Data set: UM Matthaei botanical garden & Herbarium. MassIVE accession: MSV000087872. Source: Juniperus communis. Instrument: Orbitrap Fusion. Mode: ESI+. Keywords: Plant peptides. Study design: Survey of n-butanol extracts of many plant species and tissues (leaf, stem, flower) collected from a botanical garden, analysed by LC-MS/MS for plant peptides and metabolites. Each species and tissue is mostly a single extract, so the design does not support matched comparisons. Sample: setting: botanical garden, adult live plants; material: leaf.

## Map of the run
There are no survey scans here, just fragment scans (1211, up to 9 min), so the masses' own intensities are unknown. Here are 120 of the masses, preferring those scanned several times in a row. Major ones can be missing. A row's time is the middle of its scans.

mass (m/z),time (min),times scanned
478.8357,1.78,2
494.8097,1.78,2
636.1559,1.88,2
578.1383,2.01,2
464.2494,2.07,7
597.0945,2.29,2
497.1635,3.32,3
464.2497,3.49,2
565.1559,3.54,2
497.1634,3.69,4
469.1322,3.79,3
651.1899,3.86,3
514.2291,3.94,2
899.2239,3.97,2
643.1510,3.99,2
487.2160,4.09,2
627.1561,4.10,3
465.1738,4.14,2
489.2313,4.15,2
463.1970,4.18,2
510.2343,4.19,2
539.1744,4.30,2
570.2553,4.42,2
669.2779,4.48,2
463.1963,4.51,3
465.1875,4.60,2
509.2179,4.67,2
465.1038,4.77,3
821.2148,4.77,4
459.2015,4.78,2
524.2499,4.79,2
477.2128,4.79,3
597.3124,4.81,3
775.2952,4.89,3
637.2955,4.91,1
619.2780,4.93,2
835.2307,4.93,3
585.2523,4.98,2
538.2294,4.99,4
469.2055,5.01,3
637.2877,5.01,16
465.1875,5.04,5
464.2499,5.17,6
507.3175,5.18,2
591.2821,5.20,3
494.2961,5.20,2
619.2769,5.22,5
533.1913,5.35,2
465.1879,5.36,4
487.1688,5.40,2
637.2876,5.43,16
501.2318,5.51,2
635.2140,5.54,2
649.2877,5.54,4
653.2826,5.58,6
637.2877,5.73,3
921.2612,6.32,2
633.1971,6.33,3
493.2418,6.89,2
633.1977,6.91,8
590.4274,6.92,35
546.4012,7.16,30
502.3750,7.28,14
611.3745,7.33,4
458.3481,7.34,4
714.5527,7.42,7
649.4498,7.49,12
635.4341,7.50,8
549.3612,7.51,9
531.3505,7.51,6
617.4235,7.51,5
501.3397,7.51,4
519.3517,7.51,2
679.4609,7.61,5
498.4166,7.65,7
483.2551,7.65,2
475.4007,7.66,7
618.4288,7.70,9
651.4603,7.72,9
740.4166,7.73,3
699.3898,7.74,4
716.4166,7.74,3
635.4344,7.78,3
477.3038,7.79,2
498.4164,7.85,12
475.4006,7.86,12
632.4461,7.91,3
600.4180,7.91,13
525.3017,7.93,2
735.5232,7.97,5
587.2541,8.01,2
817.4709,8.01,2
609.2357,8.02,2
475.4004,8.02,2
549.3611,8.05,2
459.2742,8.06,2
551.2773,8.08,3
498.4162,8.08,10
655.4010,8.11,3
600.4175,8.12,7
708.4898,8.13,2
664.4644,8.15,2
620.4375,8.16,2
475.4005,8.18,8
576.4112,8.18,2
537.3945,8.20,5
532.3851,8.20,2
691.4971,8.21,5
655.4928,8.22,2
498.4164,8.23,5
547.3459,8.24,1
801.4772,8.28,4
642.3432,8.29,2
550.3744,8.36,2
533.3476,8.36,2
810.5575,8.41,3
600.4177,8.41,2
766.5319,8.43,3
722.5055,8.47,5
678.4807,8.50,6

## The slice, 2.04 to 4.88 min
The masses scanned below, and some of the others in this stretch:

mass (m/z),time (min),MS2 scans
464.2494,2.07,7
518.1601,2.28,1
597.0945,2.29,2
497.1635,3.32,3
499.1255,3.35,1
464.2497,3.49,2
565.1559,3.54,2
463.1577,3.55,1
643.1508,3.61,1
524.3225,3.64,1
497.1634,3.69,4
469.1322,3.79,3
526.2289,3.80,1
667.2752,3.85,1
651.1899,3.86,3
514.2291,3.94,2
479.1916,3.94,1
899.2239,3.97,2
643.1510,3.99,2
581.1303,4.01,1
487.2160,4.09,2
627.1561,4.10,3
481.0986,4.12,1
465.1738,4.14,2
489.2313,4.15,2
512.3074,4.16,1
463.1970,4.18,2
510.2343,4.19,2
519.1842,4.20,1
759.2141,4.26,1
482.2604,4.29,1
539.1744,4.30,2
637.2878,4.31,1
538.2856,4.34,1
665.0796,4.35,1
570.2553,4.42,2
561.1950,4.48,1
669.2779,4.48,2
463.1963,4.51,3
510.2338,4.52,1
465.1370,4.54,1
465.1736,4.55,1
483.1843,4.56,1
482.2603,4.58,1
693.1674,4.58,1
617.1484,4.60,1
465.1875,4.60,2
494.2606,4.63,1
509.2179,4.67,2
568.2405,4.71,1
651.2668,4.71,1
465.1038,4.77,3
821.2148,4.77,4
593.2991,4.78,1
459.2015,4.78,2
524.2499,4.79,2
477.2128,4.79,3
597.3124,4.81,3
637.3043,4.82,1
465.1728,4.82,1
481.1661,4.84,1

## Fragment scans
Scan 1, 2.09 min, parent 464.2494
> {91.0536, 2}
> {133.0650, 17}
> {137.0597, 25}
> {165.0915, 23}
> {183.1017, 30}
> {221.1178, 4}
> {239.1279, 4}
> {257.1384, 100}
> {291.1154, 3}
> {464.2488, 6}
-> C21H38NO10+; most likely C21H34O10 as [M+NH4]+. No structure assigned.
Assigned peaks:
  133.0650: C9H9O+
  137.0597: C8H9O2+
  165.0915: C10H13O2+
  183.1017: C10H15O3+
  221.1178: C13H17O3+
  239.1279: C13H19O4+
  257.1384: C13H21O5+
  464.2488: precursor

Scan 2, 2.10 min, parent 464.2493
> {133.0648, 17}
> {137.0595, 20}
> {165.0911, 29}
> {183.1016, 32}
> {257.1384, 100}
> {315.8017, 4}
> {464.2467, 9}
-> C21H38NO10+; most likely C21H34O10 as [M+NH4]+. No structure assigned.
Assigned peaks:
  133.0648: C9H9O+
  137.0595: C8H9O2+
  165.0911: C10H13O2+
  183.1016: C10H15O3+
  257.1384: C13H21O5+
  464.2467: precursor

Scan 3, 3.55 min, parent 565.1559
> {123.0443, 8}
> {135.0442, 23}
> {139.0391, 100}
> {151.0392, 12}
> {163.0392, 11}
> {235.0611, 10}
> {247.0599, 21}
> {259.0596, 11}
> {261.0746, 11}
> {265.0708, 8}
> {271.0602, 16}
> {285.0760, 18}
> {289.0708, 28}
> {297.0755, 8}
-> Tentative composition C26H29O14+.
Assigned peaks:
  123.0443: C7H7O2+
  135.0442: C8H7O2+
  139.0391: C7H7O3+
  151.0392: C8H7O3+
  163.0392: C9H7O3+
  235.0611: C12H11O5+
  247.0599: C13H11O5+
  259.0596: C14H11O5+
  265.0708: C13H13O6+
  271.0602: C15H11O5+
  285.0760: C16H13O5+
  289.0708: C15H13O6+
  297.0755: C17H13O5+

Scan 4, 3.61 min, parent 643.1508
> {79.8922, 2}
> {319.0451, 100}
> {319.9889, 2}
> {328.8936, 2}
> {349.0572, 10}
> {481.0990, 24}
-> C27H31O18+; most likely C27H30O18 as [M+H]+. No structure assigned. Likely class: Flavonoids.
Assigned peaks:
  319.0451: C15H11O8+
  349.0572: C16H13O9+
  481.0990: C21H21O13+

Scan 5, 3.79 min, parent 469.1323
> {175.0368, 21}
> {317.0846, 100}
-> C19H26NaO12+; most likely C19H26O12 as [M+Na]+. No structure assigned. Likely class: Organooxygen compounds.
Assigned peaks:
  175.0368: C8H8NaO3+
  317.0846: C11H18NaO9+
Candidates for C19H26O12 [M+Na]+, with the chance of each:
  9% Gaultherin, COC(=O)c1ccccc1OC1OC(COC2OCC(O)C(O)C2O)C(O)C(O)C1O
  4% COc1ccc(C=O)c(OC2OC(COC3OCC(O)C(O)C3O)C(O)C(O)C2O)c1
  87% other

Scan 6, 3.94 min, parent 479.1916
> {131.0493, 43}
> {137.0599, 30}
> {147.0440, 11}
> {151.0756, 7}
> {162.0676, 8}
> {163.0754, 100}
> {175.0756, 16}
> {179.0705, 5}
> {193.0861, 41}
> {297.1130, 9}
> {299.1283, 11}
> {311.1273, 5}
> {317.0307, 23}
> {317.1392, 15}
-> Ion formula C24H31O10+; adduct and structure open.
Assigned peaks:
  131.0493: C9H7O+
  137.0599: C8H9O2+
  147.0440: C9H7O2+
  151.0756: C9H11O2+
  163.0754: C10H11O2+
  175.0756: C11H11O2+
  179.0705: C10H11O3+
  193.0861: C11H13O3+
  297.1130: C18H17O4+
  299.1283: C18H19O4+
  311.1273: C19H19O4+
  317.1392: C18H21O5+

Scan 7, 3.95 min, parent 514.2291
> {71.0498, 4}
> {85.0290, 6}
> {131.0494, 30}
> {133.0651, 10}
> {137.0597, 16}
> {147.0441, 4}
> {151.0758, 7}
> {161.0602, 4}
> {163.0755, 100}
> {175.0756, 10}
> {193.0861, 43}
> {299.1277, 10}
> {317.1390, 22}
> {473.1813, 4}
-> C24H36NO11+; most likely C24H32O11 as [M+NH4]+. No structure assigned. Likely class: Lignan glycosides.
Assigned peaks:
  71.0498: C4H7O+
  85.0290: C4H5O2+
  131.0494: C9H7O+
  133.0651: C9H9O+
  137.0597: C8H9O2+
  147.0441: C9H7O2+
  151.0758: C9H11O2+
  163.0755: C10H11O2+
  175.0756: C11H11O2+
  193.0861: C11H13O3+
  317.1390: C18H21O5+

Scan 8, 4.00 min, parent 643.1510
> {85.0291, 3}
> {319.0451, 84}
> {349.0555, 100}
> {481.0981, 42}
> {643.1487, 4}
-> C27H31O18+; most likely C27H30O18 as [M+H]+. No structure assigned. Likely class: Flavonoids.
Assigned peaks:
  319.0451: C15H11O8+
  349.0555: C16H13O9+
  481.0981: C21H21O13+
  643.1487: precursor

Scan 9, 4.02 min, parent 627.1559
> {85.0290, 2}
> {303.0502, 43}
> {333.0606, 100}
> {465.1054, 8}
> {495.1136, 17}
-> C27H31O17+; most likely C27H30O17 as [M+H]+. No structure assigned. Likely class: Flavonoids.
Assigned peaks:
  303.0502: C15H11O7+
  333.0606: C16H13O8+
  465.1054: C21H21O12+
  495.1136: C22H23O13+

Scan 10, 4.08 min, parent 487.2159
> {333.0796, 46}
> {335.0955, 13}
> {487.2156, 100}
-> C21H36NaO11+; most likely C21H36O11 as [M+Na]+. No structure assigned. Likely class: Fatty Acyls.
Assigned peaks:
  333.0796: C11H18NaO10+
  335.0955: C11H20NaO10+
  487.2156: precursor
Candidates for C21H36O11 [M+Na]+, with the chance of each:
  10% C=CC(C)(CCC=C(C)CO)OC1OC(COC2OCC(O)C(O)C2O)C(O)C(O)C1O
  5% C=CC(C)(CCC=C(C)CO)OC1OC(COC2OCC(O)(CO)C2O)C(O)C(O)C1O
  85% other

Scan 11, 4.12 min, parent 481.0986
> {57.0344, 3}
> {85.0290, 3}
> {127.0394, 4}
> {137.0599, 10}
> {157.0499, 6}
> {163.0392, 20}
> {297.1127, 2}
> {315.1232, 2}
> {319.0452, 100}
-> Likely Myricetin-3-O-galactoside, O=c1c(OC2OC(CO)C(O)C(O)C2O)c(-c2cc(O)c(O)c(O)c2)oc2cc(O)cc(O)c12 or a close isomer (C21H20O13, [M+H]+).
Assigned peaks:
  137.0599: C8H9O2+
  157.0499: C7H9O4+
  163.0392: C9H7O3+
  319.0452: C15H11O8+

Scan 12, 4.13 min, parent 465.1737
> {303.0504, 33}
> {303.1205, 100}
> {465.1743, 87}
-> C21H30NaO10+; most likely C21H30O10 as [M+Na]+. No structure assigned.
Assigned peaks:
  303.1205: C15H20NaO5+
  465.1743: precursor

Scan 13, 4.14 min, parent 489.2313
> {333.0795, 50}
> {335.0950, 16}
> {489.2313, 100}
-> C21H38NaO11+; most likely C21H38O11 as [M+Na]+. No structure assigned. Likely class: Fatty Acyls.
Assigned peaks:
  333.0795: C11H18NaO10+
  335.0950: C11H20NaO10+
  489.2313: precursor

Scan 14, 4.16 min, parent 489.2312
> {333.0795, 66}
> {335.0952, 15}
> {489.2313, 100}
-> C21H38NaO11+; most likely C21H38O11 as [M+Na]+. No structure assigned. Likely class: Fatty Acyls.
Assigned peaks:
  333.0795: C11H18NaO10+
  335.0952: C11H20NaO10+
  489.2313: precursor

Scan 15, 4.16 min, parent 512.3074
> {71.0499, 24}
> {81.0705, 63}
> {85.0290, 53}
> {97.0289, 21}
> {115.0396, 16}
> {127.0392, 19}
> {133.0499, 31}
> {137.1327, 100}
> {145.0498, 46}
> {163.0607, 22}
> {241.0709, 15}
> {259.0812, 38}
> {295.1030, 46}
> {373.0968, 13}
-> C23H46NO11+; most likely C23H42O11 as [M+NH4]+. No structure assigned.
Assigned peaks:
  71.0499: C4H7O+
  81.0705: C6H9+
  85.0290: C4H5O2+
  97.0289: C5H5O2+
  115.0396: C5H7O3+
  127.0392: C6H7O3+
  133.0499: C5H9O4+
  137.1327: C10H17+
  145.0498: C6H9O4+
  163.0607: C6H11O5+
  241.0709: C11H13O6+
  259.0812: C11H15O7+
  295.1030: C11H19O9+

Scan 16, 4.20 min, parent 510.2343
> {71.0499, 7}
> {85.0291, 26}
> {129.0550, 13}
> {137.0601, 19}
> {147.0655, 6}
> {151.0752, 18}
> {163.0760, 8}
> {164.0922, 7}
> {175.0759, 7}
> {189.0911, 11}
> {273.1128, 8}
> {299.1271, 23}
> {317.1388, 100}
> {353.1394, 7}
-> [M+NH4]+ of C25H32O10: Massonianoside B, COc1cc(C2Oc3c(O)cc(CCCO)cc3C2CO)ccc1OC1OC(C)C(O)C(O)C1O, or an isomer much like it.
Assigned peaks:
  71.0499: C4H7O+
  85.0291: C4H5O2+
  129.0550: C6H9O3+
  137.0601: C8H9O2+
  147.0655: C6H11O4+
  151.0752: C9H11O2+
  163.0760: C10H11O2+
  164.0922: C6H14NO4+
  175.0759: C11H11O2+
  189.0911: C12H13O2+
  273.1128: C16H17O4+
  299.1271: C18H19O4+
  317.1388: C18H21O5+
Candidates for C25H32O10 [M+NH4]+, with the chance of each:
  43% Massonianoside B, COc1cc(C2Oc3c(O)cc(CCCO)cc3C2CO)ccc1OC1OC(C)C(O)C(O)C1O
  6% COc1cc(C2Oc3c(O)cc(CCCO)cc3C2COC2OC(C)C(O)C(O)C2O)ccc1O
  51% other

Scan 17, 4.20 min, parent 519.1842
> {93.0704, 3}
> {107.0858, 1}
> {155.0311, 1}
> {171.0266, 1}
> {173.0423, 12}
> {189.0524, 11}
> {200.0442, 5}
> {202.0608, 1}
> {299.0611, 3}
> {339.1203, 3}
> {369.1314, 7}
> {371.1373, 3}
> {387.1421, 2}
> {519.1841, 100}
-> C24H32NaO11+; most likely C24H32O11 as [M+Na]+. No structure assigned.
Assigned peaks:
  93.0704: C7H9+
  107.0858: C8H11+
  155.0311: C5H8NaO4+
  171.0266: C5H8NaO5+
  173.0423: C5H10NaO5+
  189.0524: C9H10NaO3+
  200.0442: C10H9NaO3+•
  299.0611: C9H15O11+
  339.1203: C18H20NaO5+
  369.1314: C19H22NaO6+
  387.1421: C19H24NaO7+
  519.1841: precursor
Candidates for C24H32O11 [M+Na]+, with the chance of each:
  19% COc1cc(C(OC2OCC(O)C(O)C2O)C(CO)Oc2ccc(CCCO)cc2O)ccc1O (in silico)
  6% COc1cc(C(O)C(CO)Oc2ccc(CCCO)cc2O)ccc1OC1OCC(O)C(O)C1O
  75% other

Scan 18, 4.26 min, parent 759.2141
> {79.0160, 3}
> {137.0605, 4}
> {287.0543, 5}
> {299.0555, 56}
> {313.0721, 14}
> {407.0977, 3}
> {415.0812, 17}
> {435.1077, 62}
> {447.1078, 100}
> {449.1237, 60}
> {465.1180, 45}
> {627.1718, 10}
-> Formula candidates: C36H39O18+ 0.85. The first would be C36H38O18 as [M+H]+. Assuming C36H39O18+: fragment formulas: 627.1718 C31H31O14+, 465.1180 C25H21O9+, 449.1237 C25H21O8+, 447.1078 C25H19O8+, 435.1077 C24H19O8+, 415.0812 C24H15O7+, 313.0721 C17H13O6+, 299.0555 C16H11O6+, 287.0543 C15H11O6+, 137.0605 C8H9O2+. Neutral losses: C5H8O4 to 627.1718, C12H20O10 to 435.1077.

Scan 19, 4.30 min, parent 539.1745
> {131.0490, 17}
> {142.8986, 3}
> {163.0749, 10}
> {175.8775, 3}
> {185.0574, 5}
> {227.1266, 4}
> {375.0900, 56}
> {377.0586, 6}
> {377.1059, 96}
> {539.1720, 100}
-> C23H32NaO13+; most likely C23H32O13 as [M+Na]+. No structure assigned. Likely class: Fatty Acyls.
Assigned peaks:
  131.0490: C9H7O+
  163.0749: C10H11O2+
  185.0574: C10H10NaO2+
  227.1266: C10H20NaO4+
  375.0900: C13H20NaO11+
  377.1059: C13H22NaO11+
  539.1720: precursor

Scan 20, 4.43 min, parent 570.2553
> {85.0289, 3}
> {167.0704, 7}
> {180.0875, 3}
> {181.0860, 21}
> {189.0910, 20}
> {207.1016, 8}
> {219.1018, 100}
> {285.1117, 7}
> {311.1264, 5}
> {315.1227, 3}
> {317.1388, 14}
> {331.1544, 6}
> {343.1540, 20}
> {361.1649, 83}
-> C27H40NO12+; most likely C27H36O12 as [M+NH4]+. No structure assigned.
Assigned peaks:
  167.0704: C9H11O3+
  181.0860: C10H13O3+
  189.0910: C12H13O2+
  207.1016: C12H15O3+
  219.1018: C13H15O3+
  285.1117: C17H17O4+
  317.1388: C18H21O5+
  331.1544: C19H23O5+
  343.1540: C20H23O5+
  361.1649: C20H25O6+

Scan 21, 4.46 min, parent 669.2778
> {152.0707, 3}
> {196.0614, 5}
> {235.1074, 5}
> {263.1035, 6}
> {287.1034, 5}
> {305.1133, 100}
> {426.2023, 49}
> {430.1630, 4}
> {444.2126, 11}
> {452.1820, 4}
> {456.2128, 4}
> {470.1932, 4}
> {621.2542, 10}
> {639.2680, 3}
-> C36H40F3N2O7+ fits the precursor's mass; [M+H]+ of C36H39F3N2O7. Structure not assigned.
Assigned peaks:
  235.1074: C12H15N2O3+
  444.2126: C29H28F2NO+

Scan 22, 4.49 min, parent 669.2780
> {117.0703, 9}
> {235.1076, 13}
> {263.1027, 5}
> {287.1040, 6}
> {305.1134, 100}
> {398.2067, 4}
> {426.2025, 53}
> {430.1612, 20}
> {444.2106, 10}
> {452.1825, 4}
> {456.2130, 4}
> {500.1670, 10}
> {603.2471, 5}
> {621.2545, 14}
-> C36H40F3N2O7+ fits the precursor's mass; [M+H]+ of C36H39F3N2O7. Structure not assigned.
Assigned peaks:
  235.1076: C12H15N2O3+
  452.1825: C27H25F3NO2+
  500.1670: C27H25F3NO5+
  603.2471: C35H34F3N2O4+

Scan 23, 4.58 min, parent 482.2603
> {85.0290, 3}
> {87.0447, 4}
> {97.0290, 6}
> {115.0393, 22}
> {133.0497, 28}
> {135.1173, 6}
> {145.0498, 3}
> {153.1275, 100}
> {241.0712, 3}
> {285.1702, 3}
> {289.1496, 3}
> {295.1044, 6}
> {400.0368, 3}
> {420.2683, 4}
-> C21H40NO11+; most likely C21H36O11 as [M+NH4]+. No structure assigned.
Assigned peaks:
  97.0290: C5H5O2+
  115.0393: C5H7O3+
  133.0497: C5H9O4+
  135.1173: C10H15+
  153.1275: C10H17O+
Candidates for C21H36O11 [M+NH4]+, with the chance of each:
  13% C=CC1(C)CCC(C(C)(C)OC2OC(COC3OCC(O)(CO)C3O)C(O)C(O)C2O)O1
  4% CC1(C)C2CCC(O)(COC3OC(COC4OCC(O)(CO)C4O)C(O)C(O)C3O)C1C2
  4% CC1(C)OC2(C)CCC1CC2OC1OC(COC2OCC(O)(CO)C2O)C(O)C(O)C1O
  4% Linalool oxide D 3-[apiosyl-(1->6)-glucoside], C=CC1(C)CCC(OC2OC(COC3OCC(O)(CO)C3O)C(O)C(O)C2O)C(C)(C)O1
  75% other

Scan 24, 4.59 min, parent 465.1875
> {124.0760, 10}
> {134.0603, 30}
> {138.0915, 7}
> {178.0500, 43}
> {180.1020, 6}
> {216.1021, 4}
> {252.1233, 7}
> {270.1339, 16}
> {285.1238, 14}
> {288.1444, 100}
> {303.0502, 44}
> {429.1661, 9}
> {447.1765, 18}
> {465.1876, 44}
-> C22H29N2O9+; most likely C22H28N2O9 as [M+H]+. No structure assigned. This scan alone may not settle the call.
Assigned peaks:
  124.0760: C7H10NO+
  134.0603: C8H8NO+
  138.0915: C8H12NO+
  178.0500: C9H8NO3+
  180.1020: C10H14NO2+
  216.1021: C13H14NO2+
  252.1233: C13H18NO4+
  270.1339: C13H20NO5+
  285.1238: C16H17N2O3+
  288.1444: C13H22NO6+
  303.0502: C15H11O7+
  429.1661: C22H25N2O7+ loss of 2 H2O
  447.1765: C22H27N2O8+ loss of H2O
  465.1876: precursor

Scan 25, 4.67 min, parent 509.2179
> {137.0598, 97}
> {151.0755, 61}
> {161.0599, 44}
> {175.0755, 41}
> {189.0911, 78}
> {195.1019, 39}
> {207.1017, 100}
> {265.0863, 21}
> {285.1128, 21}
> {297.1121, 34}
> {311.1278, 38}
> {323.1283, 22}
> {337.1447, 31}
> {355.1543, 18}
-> C29H33O8+; most likely C29H32O8 as [M+H]+. No structure assigned.
Assigned peaks:
  137.0598: C8H9O2+
  151.0755: C9H11O2+
  161.0599: C10H9O2+
  175.0755: C11H11O2+
  189.0911: C12H13O2+
  195.1019: C11H15O3+
  207.1017: C12H15O3+
  265.0863: C17H13O3+
  285.1128: C17H17O4+
  297.1121: C18H17O4+
  311.1278: C19H19O4+
  323.1283: C20H19O4+
  337.1447: C21H21O4+
  355.1543: C21H23O5+

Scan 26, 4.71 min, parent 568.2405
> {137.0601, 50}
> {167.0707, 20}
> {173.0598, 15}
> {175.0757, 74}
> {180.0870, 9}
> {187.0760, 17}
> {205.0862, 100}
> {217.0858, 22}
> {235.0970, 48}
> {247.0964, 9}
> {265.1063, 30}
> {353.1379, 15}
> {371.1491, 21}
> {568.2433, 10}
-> [M+NH4]+ of C27H34O12; a weak lead is Isoeucommin A, COc1cc(C2OCC3C(c4cc(OC)c(O)c(OC)c4)OCC23)ccc1OC1OC(CO)C(O)C(O)C1O or something close to it. Likely class: Lignan glycosides.
Assigned peaks:
  137.0601: C8H9O2+
  167.0707: C9H11O3+
  173.0598: C11H9O2+
  175.0757: C11H11O2+
  180.0870: C6H14NO5+
  187.0760: C12H11O2+
  205.0862: C12H13O3+
  217.0858: C13H13O3+
  235.0970: C13H15O4+
  247.0964: C14H15O4+
  265.1063: C14H17O5+
  371.1491: C21H23O6+
  568.2433: precursor
Candidates for C27H34O12 [M+NH4]+, with the chance of each:
  26% Isoeucommin A, COc1cc(C2OCC3C(c4cc(OC)c(O)c(OC)c4)OCC23)ccc1OC1OC(CO)C(O)C(O)C1O
  11% Eucommin A, COc1cc(C2OCC3C(c4cc(OC)c(OC5OC(CO)C(O)C(O)C5O)c(OC)c4)OCC23)ccc1O
  63% other

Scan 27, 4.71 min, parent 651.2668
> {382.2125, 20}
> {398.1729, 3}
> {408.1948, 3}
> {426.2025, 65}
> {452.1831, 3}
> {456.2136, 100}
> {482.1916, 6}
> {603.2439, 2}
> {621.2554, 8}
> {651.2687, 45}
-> Tentative composition C33H39N4O10+. This scan alone may not settle the call.
Assigned peaks:
  382.2125: C22H28N3O3+
  426.2025: C23H28N3O5+
  456.2136: C24H30N3O6+
  482.1916: C25H28N3O7+
  621.2554: C32H37N4O9+ loss of CH2O
  651.2687: precursor

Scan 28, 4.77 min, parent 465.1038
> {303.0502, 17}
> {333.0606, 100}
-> Ion formula C21H21O12+; adduct and structure open. Likely class: Flavonoids.
Assigned peaks:
  303.0502: C15H11O7+
  333.0606: C16H13O8+

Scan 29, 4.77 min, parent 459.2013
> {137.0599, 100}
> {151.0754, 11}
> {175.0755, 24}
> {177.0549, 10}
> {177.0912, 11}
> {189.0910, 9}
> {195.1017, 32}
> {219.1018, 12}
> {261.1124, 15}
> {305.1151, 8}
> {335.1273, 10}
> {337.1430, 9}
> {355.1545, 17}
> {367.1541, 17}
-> Tentative composition C25H31O8+.
Assigned peaks:
  137.0599: C8H9O2+
  151.0754: C9H11O2+
  175.0755: C11H11O2+
  177.0549: C10H9O3+
  177.0912: C11H13O2+
  189.0910: C12H13O2+
  195.1017: C11H15O3+
  219.1018: C13H15O3+
  261.1124: C15H17O4+
  337.1430: C21H21O4+
  355.1545: C21H23O5+
  367.1541: C22H23O5+ loss of C3H8O3

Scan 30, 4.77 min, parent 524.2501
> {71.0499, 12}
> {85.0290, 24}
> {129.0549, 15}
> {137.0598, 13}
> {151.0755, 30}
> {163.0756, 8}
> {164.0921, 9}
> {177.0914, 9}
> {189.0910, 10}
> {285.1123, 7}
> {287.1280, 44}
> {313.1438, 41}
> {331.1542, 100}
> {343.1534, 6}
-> Formula C26H34O10, ion [M+NH4]+. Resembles Icariside E4 (COc1cc(C2Oc3c(OC)cc(CCCO)cc3C2CO)ccc1OC1OC(C)C(O)C(O)C1O) but not peak for peak; possibly an isomer. Belongs to Phenylpropanoids and polyketides > 2-arylbenzofuran flavonoids.
Assigned peaks:
  71.0499: C4H7O+
  85.0290: C4H5O2+
  129.0549: C6H9O3+
  137.0598: C8H9O2+
  151.0755: C9H11O2+
  163.0756: C10H11O2+
  164.0921: C6H14NO4+
  177.0914: C11H13O2+
  287.1280: C17H19O4+
  313.1438: C19H21O4+
  331.1542: C19H23O5+
  343.1534: C20H23O5+

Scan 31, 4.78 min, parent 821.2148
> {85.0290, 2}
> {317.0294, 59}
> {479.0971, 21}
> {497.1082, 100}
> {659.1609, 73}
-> C37H41O21+; most likely C37H40O21 as [M+H]+. No structure assigned.
Assigned peaks:
  317.0294: C15H9O8+
  479.0971: C25H19O10+
  497.1082: C25H21O11+
  659.1609: C31H31O16+

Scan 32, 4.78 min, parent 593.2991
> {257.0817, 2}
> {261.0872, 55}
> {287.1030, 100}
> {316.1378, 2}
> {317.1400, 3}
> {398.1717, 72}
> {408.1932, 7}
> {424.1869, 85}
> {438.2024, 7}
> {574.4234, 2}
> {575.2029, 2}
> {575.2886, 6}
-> Tentative composition C32H41N4O7+.
Assigned peaks:
  261.0872: C13H13N2O4+
  287.1030: C15H15N2O4+
  398.1717: C21H24N3O5+
  408.1932: C23H26N3O4+
  424.1869: C23H26N3O5+
  438.2024: C24H28N3O5+
  575.2886: C32H39N4O6+ loss of H2O

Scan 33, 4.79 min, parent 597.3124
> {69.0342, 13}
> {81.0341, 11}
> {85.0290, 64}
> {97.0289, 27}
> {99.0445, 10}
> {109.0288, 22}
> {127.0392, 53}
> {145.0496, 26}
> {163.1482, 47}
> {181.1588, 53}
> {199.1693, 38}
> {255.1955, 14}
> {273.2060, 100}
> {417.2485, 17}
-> Tentative composition C27H49O14+.
Assigned peaks:
  69.0342: C4H5O+
  81.0341: C5H5O+
  85.0290: C4H5O2+
  97.0289: C5H5O2+
  99.0445: C5H7O2+
  109.0288: C6H5O2+
  127.0392: C6H7O3+
  145.0496: C6H9O4+
  163.1482: C12H19+
  181.1588: C12H21O+
  199.1693: C12H23O2+
  255.1955: C15H27O3+
  273.2060: C15H29O4+
  417.2485: C21H37O8+

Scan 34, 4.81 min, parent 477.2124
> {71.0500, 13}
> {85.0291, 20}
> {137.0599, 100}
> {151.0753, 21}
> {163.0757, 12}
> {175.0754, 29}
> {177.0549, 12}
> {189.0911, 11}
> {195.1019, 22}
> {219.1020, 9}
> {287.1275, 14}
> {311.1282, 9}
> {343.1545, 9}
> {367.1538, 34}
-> C25H33O9+; most likely C25H32O9 as [M+H]+. No structure assigned.
Assigned peaks:
  71.0500: C4H7O+
  85.0291: C4H5O2+
  137.0599: C8H9O2+
  151.0753: C9H11O2+
  163.0757: C10H11O2+
  175.0754: C11H11O2+
  177.0549: C10H9O3+
  189.0911: C12H13O2+
  195.1019: C11H15O3+
  219.1020: C13H15O3+
  287.1275: C17H19O4+
  311.1282: C19H19O4+
  343.1545: C20H23O5+
  367.1538: C22H23O5+

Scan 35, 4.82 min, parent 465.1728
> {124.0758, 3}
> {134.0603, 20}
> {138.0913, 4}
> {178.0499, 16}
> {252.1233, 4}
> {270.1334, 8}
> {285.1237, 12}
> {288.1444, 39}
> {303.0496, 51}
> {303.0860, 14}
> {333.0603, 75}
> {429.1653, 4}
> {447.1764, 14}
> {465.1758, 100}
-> Tentative composition C21H30NaO10+. This scan alone may not settle the call.

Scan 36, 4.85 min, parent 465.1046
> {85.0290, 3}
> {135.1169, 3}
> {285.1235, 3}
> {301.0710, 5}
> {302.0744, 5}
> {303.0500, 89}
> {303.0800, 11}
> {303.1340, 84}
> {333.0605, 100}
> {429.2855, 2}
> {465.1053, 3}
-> Ion formula C21H21O12+; adduct and structure open. Likely class: Flavonoids.
Assigned peaks:
  301.0710: C16H13O6+
  303.0500: C15H11O7+
  333.0605: C16H13O8+
  465.1053: precursor

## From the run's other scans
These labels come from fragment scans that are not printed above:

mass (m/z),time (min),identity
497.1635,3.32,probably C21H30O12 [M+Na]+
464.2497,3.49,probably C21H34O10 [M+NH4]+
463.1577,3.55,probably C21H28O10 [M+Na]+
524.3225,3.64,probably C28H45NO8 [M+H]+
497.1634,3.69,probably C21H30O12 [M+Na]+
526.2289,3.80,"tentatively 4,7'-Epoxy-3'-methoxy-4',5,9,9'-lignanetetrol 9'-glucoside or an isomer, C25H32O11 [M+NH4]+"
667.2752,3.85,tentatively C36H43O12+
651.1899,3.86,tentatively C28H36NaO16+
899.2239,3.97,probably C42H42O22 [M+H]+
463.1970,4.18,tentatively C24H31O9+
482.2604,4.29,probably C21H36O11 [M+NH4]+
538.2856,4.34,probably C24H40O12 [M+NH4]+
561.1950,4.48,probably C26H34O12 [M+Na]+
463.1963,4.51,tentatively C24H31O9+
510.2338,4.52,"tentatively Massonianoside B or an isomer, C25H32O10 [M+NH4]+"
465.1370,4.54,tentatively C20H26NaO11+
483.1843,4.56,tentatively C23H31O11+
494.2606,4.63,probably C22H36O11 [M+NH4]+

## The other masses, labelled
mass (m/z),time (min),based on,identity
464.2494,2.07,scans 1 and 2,probably C21H34O10 [M+NH4]+
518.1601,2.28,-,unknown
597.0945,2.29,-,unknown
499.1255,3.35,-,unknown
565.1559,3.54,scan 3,tentatively C26H29O14+
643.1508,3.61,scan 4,probably C27H30O18 [M+H]+
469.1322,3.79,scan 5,probably C19H26O12 [M+Na]+
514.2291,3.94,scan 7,probably C24H32O11 [M+NH4]+
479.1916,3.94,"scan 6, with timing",probably [M+H-H2O]+ of the molecule that gives 514.2291 (C24H32O11)
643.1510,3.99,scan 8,probably C27H30O18 [M+H]+
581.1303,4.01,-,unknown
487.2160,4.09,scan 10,probably C21H36O11 [M+Na]+
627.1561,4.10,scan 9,probably C27H30O17 [M+H]+
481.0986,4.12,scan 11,"likely Myricetin-3-O-galactoside or an isomer, C21H20O13 [M+H]+"
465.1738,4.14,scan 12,probably C21H30O10 [M+Na]+
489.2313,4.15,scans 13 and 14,probably C21H38O11 [M+Na]+
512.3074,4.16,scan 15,probably C23H42O11 [M+NH4]+
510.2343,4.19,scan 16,"Massonianoside B or an isomer, C25H32O10 [M+NH4]+"
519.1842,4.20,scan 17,probably C24H32O11 [M+Na]+
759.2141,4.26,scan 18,unknown
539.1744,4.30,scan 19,probably C23H32O13 [M+Na]+
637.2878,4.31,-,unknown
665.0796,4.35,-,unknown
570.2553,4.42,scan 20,probably C27H36O12 [M+NH4]+
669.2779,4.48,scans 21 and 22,probably C36H39F3N2O7 [M+H]+
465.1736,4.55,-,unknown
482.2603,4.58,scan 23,probably C21H36O11 [M+NH4]+
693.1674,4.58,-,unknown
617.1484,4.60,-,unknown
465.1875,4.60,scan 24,probably C22H28N2O9 [M+H]+
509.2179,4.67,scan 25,probably C29H32O8 [M+H]+
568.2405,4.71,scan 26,"tentatively Isoeucommin A or an isomer, C27H34O12 [M+NH4]+"
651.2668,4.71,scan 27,tentatively C33H39N4O10+
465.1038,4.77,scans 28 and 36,C21H21O12+
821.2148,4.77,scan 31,probably C37H40O21 [M+H]+
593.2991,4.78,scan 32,tentatively C32H41N4O7+
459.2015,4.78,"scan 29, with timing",probably [M+H-H2O]+ of the molecule that gives 477.2128 (C25H32O9)
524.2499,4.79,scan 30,"tentatively Icariside E4 or an isomer, C26H34O10 [M+NH4]+"
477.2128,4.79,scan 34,probably C25H32O9 [M+H]+
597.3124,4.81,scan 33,tentatively C27H49O14+
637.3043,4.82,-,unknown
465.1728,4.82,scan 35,tentatively C21H30NaO10+
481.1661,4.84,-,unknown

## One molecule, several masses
- At 3.94 min, 2 masses probably come from one molecule, C24H32O11: 514.2291 [M+NH4]+ and 479.1916 [M+H-H2O]+.
- At 4.79 min, 2 masses probably come from one molecule, C25H32O9: 477.2128 [M+H]+ and 459.2015 [M+H-H2O]+.